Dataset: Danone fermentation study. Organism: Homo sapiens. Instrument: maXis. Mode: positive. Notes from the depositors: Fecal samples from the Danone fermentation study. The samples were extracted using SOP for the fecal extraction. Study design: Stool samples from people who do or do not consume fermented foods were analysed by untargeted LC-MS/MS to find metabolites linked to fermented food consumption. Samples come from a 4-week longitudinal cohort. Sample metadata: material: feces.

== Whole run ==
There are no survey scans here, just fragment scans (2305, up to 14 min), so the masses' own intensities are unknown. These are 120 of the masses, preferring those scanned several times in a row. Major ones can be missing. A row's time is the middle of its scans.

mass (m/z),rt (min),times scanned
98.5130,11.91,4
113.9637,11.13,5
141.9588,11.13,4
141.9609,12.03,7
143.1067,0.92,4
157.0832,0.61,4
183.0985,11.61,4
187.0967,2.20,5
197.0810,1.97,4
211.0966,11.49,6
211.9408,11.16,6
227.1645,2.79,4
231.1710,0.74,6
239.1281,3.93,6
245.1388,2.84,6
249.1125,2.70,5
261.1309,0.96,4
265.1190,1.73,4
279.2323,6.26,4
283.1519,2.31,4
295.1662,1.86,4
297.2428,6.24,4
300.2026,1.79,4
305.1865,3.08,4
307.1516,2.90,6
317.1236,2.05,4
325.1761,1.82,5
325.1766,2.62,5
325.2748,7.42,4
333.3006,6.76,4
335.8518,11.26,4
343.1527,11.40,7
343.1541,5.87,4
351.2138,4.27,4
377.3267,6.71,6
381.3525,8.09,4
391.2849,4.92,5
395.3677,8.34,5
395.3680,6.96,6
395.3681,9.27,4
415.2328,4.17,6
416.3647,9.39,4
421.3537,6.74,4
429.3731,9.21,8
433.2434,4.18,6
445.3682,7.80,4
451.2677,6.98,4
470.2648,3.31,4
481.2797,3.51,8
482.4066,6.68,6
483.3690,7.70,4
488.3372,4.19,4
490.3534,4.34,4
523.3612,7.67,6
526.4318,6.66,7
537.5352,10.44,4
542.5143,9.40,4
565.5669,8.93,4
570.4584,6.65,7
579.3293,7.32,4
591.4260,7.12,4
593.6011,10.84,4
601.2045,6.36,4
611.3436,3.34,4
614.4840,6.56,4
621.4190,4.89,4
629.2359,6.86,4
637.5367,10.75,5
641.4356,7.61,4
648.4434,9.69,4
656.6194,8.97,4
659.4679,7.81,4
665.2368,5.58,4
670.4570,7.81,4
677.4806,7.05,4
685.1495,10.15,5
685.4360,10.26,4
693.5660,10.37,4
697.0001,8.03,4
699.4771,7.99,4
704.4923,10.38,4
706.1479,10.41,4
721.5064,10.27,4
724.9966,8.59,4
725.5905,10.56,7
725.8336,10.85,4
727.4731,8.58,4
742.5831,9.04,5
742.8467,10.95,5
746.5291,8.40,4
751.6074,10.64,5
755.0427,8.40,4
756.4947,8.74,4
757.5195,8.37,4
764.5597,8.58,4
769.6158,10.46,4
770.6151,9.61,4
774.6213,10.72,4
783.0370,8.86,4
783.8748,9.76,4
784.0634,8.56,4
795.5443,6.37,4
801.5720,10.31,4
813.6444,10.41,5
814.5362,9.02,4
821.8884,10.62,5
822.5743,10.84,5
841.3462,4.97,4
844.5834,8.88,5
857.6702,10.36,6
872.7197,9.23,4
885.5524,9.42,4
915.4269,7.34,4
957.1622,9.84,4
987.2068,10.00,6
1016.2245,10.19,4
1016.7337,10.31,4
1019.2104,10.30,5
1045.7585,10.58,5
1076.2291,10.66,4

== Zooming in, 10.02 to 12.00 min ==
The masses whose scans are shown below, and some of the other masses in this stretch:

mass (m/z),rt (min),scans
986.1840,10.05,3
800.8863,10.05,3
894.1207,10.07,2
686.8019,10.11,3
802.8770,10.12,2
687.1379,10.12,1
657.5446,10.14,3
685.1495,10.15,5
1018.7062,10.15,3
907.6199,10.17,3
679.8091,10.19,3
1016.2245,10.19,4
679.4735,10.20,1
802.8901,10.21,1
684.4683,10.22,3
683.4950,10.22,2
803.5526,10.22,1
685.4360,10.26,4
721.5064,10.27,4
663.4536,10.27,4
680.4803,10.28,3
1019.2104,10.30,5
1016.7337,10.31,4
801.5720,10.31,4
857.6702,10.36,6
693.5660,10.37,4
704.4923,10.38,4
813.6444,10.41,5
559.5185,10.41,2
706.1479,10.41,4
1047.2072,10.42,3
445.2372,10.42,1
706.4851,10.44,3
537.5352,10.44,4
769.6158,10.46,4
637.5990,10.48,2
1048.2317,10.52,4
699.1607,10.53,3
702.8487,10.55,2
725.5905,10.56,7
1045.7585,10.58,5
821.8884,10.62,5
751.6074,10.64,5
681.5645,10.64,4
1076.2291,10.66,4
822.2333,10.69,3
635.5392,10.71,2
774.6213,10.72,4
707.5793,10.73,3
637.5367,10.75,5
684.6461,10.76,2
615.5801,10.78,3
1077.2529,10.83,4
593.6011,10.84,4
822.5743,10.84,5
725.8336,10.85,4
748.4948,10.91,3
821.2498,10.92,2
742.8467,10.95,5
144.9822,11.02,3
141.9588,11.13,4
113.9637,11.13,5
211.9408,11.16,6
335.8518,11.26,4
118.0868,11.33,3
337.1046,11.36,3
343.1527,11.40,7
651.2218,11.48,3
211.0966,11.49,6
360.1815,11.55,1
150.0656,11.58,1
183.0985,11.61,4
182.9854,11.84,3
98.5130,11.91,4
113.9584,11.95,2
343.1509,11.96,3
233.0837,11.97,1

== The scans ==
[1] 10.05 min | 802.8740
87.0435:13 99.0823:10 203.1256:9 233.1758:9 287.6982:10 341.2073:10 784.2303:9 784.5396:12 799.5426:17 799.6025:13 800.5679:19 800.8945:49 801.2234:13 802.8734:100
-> Low-mass fragments fit 87.0435 C4H7O2+.

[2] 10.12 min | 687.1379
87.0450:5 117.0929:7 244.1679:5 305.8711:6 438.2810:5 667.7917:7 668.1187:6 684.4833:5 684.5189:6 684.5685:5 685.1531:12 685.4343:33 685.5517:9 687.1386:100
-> Low-mass fragments fit 87.0450 C4H7O2+.

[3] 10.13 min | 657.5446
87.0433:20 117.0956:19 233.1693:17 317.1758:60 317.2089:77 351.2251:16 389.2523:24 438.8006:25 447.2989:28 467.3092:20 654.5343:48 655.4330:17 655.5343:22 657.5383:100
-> Low-mass fragments fit 87.0433 C4H7O2+.

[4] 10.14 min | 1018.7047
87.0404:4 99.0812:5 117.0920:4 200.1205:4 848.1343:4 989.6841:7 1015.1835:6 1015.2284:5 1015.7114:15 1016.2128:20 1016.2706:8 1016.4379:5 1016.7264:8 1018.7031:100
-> Low-mass fragments fit 117.0920 C6H13O2+, 99.0812 C6H11O+.

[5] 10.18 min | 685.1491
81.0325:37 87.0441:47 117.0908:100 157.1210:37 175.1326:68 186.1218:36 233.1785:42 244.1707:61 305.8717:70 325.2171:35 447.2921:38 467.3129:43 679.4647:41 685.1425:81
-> Low-mass fragments fit 87.0441 C4H7O2+.

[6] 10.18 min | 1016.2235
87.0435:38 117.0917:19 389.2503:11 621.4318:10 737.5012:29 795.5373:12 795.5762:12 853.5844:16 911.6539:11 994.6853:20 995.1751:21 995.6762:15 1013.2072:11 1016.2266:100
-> Low-mass fragments fit 117.0917 C6H13O2+, 87.0435 C4H7O2+.

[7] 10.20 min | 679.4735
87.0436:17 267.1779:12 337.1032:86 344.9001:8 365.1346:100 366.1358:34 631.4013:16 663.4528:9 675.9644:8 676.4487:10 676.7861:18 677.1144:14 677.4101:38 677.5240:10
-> Low-mass fragments fit 87.0436 C4H7O2+.

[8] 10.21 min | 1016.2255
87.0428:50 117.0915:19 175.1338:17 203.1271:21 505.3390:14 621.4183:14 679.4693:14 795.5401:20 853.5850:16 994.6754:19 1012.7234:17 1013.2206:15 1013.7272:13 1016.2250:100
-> Low-mass fragments fit 117.0915 C6H13O2+.

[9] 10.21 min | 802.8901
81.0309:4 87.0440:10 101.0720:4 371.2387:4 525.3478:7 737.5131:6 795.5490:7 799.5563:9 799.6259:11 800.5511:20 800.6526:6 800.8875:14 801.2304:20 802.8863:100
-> Low-mass fragments fit 101.0720 C4H9N2O+, 87.0440 C4H7O2+.

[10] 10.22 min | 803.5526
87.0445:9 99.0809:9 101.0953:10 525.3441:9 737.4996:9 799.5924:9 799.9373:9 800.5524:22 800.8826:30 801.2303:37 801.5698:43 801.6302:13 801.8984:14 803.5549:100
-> Low-mass fragments fit 99.0809 C6H11O+, 87.0445 C4H7O2+.

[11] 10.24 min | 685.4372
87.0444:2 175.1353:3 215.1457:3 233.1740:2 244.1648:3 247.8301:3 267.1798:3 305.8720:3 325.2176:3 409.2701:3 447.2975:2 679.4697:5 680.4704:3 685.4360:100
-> Tentative composition C42H63NaO4P+. Another ion of the same compound would help confirm this.

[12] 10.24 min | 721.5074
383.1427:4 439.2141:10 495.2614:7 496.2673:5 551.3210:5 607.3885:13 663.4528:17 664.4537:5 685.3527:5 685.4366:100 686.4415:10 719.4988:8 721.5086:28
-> Tentative composition C44H70N2O4P+. Another ion of the same compound would help confirm this. Much of the strong signal is not assigned to this ion.

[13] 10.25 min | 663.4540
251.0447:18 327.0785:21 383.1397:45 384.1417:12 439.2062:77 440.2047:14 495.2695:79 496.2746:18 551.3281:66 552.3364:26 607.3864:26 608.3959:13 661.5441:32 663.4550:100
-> [M+H]+ of C42H63O4P, probably Tris(2,4-di-tert-butylphenyl)phosphate, CC(C)(C)c1ccc(OP(=O)(Oc2ccc(C(C)(C)C)cc2C(C)(C)C)Oc2ccc(C(C)(C)C)cc2C(C)(C)C)c(C(C)(C)C)c1.

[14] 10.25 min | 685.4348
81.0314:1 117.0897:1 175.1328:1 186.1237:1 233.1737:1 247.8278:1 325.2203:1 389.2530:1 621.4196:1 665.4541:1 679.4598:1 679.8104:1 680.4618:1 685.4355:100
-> Elutes with scan 13, and the two masses fit one molecule, C42H63O4P, as [M+H]+ there and [M+Na]+ here. The ion is then C42H63NaO4P+.

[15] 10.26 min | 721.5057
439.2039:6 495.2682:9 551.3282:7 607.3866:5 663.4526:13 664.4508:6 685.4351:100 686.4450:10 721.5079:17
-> Tentative composition C44H70N2O4P+. Another ion of the same compound would help confirm this. Much of the strong signal is not assigned to this ion.

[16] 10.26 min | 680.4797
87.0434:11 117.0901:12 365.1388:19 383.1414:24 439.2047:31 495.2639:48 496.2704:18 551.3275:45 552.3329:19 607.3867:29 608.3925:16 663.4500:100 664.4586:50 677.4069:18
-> Elutes with scan 13, and together they fit one molecule, C42H63O4P, as [M+H]+ there and [M+NH4]+ here. The ion is then C42H67NO4P+.

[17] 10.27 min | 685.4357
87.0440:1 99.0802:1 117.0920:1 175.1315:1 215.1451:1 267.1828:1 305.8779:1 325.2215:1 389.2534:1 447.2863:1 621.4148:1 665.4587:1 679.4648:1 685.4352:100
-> Elutes with scan 13, and together they fit one molecule, C42H63O4P, as [M+H]+ there and [M+Na]+ here. That would make the ion C42H63NaO4P+.

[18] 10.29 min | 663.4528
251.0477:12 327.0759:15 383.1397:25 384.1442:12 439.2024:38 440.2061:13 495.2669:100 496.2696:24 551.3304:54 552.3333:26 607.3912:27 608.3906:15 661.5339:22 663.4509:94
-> [M+H]+ of C42H63O4P, probably Tris(2,4-di-tert-butylphenyl)phosphate, CC(C)(C)c1ccc(OP(=O)(Oc2ccc(C(C)(C)C)cc2C(C)(C)C)Oc2ccc(C(C)(C)C)cc2C(C)(C)C)c(C(C)(C)C)c1. Confidence 0.81.
Peak formulas, by exact mass: 251.0477 C12H12O4P+ | 383.1397 C22H24O4P+ | 439.2024 C26H32O4P+ | 495.2669 C30H40O4P+ | 551.3304 C34H48O4P+ | 607.3912 C38H56O4P+ (loss of C4H8) | 663.4509 C42H64O4P+ precursor
Ranked candidates for C42H63O4P [M+H]+: Tris(2,4-di-tert-butylphenyl)phosphate, CC(C)(C)c1ccc(OP(=O)(Oc2ccc(C(C)(C)C)cc2C(C)(C)C)Oc2ccc(C(C)(C)C)cc2C(C)(C)C)c(C(C)(C)C)c1, p=81% | something else, p=19%

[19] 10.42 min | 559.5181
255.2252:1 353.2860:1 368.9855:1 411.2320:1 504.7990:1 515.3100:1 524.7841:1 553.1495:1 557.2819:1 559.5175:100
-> Composition C34H68N2NaO2+; not identified further. Another ion of the same compound would help confirm this.

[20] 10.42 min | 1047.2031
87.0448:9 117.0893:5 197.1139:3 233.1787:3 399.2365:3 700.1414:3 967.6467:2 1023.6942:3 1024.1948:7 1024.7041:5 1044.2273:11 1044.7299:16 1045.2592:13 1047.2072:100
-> Low-mass fragments fit 87.0448 C4H7O2+.

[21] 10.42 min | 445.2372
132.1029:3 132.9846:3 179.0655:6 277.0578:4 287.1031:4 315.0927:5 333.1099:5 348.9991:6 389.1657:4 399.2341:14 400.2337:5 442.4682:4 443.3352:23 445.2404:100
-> Precursor loses CH2O2 to 399.2341. Low-mass fragments fit 132.1029 C6H14NO2+.

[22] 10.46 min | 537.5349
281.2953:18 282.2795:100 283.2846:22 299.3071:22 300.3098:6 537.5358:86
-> Tentatively N-[2-(hexadecanoylamino)ethyl]hexadecanamide, CCCCCCCCCCCCCCCC(=O)NCCNC(=O)CCCCCCCCCCCCCCC or a related isomer (C34H68N2O2, [M+H]+). Confidence 0.68. Class: Fatty Acyls.
Peak formulas, by exact mass: 281.2953 C18H37N2+ | 282.2795 C18H36NO+ | 299.3071 C18H39N2O+ | 537.5358 C34H69N2O2+ precursor

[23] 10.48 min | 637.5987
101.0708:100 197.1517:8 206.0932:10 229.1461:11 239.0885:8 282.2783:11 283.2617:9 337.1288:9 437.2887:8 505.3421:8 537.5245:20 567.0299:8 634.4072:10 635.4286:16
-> Likely inorganic or metal-containing ion. A better scan would help confirm this. Confidence 0.78.

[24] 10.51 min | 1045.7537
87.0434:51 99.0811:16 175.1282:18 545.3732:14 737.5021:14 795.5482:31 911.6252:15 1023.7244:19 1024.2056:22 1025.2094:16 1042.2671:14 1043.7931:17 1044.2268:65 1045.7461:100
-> Low-mass fragments fit 99.0811 C6H11O+, 87.0434 C4H7O2+.

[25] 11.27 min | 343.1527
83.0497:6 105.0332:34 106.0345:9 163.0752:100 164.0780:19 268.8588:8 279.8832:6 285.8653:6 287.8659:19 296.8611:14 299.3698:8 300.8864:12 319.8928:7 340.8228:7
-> [M+H]+ of C20H22O5; probably Di(propylene glycol) dibenzoate, CC(COCC(C)OC(=O)c1ccccc1)OC(=O)c1ccccc1 or a near isomer. Confidence 0.75.
Peak formulas, by exact mass: 83.0497 C5H7O+ | 105.0332 C7H5O+ | 163.0752 C10H11O2+
Ranked candidates for C20H22O5 [M+H]+: Di(propylene glycol) dibenzoate, CC(COCC(C)OC(=O)c1ccccc1)OC(=O)c1ccccc1, p=43% | 2-(2-benzoyloxypropoxy)propyl benzoate, CC(COC(=O)c1ccccc1)OCC(C)OC(=O)c1ccccc1, p=6% | 3-(3-benzoyloxypropoxy)propyl benzoate, O=C(OCCCOCCCOC(=O)c1ccccc1)c1ccccc1, p=4% | something else, p=47%

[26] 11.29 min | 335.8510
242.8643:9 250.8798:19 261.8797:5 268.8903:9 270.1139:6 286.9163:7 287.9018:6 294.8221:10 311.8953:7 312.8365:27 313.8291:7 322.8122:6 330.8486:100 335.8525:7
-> Likely inorganic or metal-containing ion. Confidence 0.65.

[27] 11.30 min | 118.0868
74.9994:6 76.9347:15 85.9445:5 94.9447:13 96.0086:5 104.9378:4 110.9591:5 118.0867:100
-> Tentative composition C5H12NO2+. A better scan would help confirm this.

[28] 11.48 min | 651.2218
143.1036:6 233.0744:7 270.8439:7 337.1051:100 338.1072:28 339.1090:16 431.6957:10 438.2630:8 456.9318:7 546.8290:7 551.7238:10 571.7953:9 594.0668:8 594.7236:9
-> Composition C36H36NaO10+; not identified further. A better scan would help confirm this. Confidence 0.96.
Peak formulas, by exact mass: 337.1051 C18H18NaO5+

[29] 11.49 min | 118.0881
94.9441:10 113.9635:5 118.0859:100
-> Tentative composition C5H12NO2+.

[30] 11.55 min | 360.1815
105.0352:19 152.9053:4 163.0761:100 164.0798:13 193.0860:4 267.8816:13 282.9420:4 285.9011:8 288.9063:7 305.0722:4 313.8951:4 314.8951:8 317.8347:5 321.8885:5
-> Tentative composition C20H26NO5+. Confidence 0.89.
Peak formulas, by exact mass: 163.0761 C10H11O2+ | 193.0860 C11H13O3+

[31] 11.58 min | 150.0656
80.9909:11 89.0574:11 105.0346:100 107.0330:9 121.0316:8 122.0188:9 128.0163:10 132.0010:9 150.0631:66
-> Tentative composition C7H8N3O+. A better scan would help confirm this.

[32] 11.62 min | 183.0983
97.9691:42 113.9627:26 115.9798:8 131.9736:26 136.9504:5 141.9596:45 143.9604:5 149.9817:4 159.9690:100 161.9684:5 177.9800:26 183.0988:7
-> Likely inorganic or metal-containing ion. Confidence 0.80.

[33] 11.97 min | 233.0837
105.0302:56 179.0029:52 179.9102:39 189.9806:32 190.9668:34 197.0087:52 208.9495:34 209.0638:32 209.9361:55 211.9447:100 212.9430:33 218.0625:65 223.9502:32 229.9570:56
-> No confident match or formula.

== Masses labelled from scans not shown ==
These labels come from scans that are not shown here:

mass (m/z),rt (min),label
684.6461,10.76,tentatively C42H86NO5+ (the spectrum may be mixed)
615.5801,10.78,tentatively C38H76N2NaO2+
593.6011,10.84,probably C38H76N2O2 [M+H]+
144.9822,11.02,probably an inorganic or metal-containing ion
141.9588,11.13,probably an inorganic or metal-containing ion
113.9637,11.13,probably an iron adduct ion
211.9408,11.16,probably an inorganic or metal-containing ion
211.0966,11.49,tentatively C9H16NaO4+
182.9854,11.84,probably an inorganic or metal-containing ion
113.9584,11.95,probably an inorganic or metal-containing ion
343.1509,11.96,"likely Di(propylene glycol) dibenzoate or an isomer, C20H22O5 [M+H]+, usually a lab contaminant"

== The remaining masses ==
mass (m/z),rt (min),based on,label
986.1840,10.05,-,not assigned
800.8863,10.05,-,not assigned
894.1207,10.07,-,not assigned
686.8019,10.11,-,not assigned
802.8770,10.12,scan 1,not assigned
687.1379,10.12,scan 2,not assigned
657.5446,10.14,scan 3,not assigned
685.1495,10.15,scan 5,not assigned
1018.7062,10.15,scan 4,not assigned
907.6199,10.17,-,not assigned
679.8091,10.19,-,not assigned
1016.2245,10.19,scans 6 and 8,not assigned
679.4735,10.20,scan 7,not assigned
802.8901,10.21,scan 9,not assigned
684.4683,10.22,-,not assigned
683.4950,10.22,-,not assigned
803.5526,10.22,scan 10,not assigned
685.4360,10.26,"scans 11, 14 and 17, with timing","probably [M+Na]+ of the molecule that gives 663.4536 (likely Tris(2,4-di-tert-butylphenyl)phosphate), usually a lab contaminant"
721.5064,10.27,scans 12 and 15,tentatively C44H70N2O4P+ (the spectrum may be mixed)
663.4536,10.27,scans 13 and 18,"likely Tris(2,4-di-tert-butylphenyl)phosphate, C42H63O4P [M+H]+, usually a lab contaminant"
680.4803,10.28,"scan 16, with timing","probably [M+NH4]+ of the molecule that gives 663.4536 (likely Tris(2,4-di-tert-butylphenyl)phosphate), usually a lab contaminant"
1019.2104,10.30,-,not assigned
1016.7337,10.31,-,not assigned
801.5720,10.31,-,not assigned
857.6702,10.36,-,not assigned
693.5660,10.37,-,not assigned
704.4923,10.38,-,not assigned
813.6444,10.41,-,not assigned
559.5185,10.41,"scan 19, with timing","probably [M+Na]+ of the molecule that gives 537.5352 (tentatively N-[2-(hexadecanoylamino)ethyl]hexadecanamide or an isomer), usually a lab contaminant"
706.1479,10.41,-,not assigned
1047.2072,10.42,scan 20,not assigned
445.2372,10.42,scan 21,not assigned
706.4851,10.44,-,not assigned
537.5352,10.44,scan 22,"tentatively N-[2-(hexadecanoylamino)ethyl]hexadecanamide or an isomer, C34H68N2O2 [M+H]+, usually a lab contaminant"
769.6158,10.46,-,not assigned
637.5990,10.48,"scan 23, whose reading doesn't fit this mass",not assigned
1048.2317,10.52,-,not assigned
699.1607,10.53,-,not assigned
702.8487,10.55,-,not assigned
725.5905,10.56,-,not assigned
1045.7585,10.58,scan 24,not assigned
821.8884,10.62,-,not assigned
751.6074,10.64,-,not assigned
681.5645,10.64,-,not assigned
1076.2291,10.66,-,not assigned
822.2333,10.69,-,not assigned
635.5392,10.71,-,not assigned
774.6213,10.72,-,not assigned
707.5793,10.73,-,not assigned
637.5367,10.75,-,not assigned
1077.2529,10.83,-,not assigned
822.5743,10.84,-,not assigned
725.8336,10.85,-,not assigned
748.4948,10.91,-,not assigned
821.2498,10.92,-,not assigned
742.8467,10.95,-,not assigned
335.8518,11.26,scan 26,probably an inorganic or metal-containing ion
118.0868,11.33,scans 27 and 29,tentatively C5H12NO2+
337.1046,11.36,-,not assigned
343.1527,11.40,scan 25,"likely Di(propylene glycol) dibenzoate or an isomer, C20H22O5 [M+H]+, usually a lab contaminant"
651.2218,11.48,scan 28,probably C36H36NaO10+
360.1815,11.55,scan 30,tentatively C20H26NO5+
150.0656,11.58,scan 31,tentatively C7H8N3O+
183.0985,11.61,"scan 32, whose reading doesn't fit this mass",not assigned
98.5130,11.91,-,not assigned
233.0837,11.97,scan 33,not assigned

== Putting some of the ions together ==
- At 10.27 min, 3 masses probably come from one molecule, likely Tris(2,4-di-tert-butylphenyl)phosphate (C42H63O4P), usually a lab contaminant: 663.4536 [M+H]+, 685.4360 [M+Na]+ and 680.4803 [M+NH4]+.
- At 10.44 min, 2 masses probably come from one molecule, tentatively N-[2-(hexadecanoylamino)ethyl]hexadecanamide or an isomer (C34H68N2O2), usually a lab contaminant: 537.5352 [M+H]+ and 559.5185 [M+Na]+.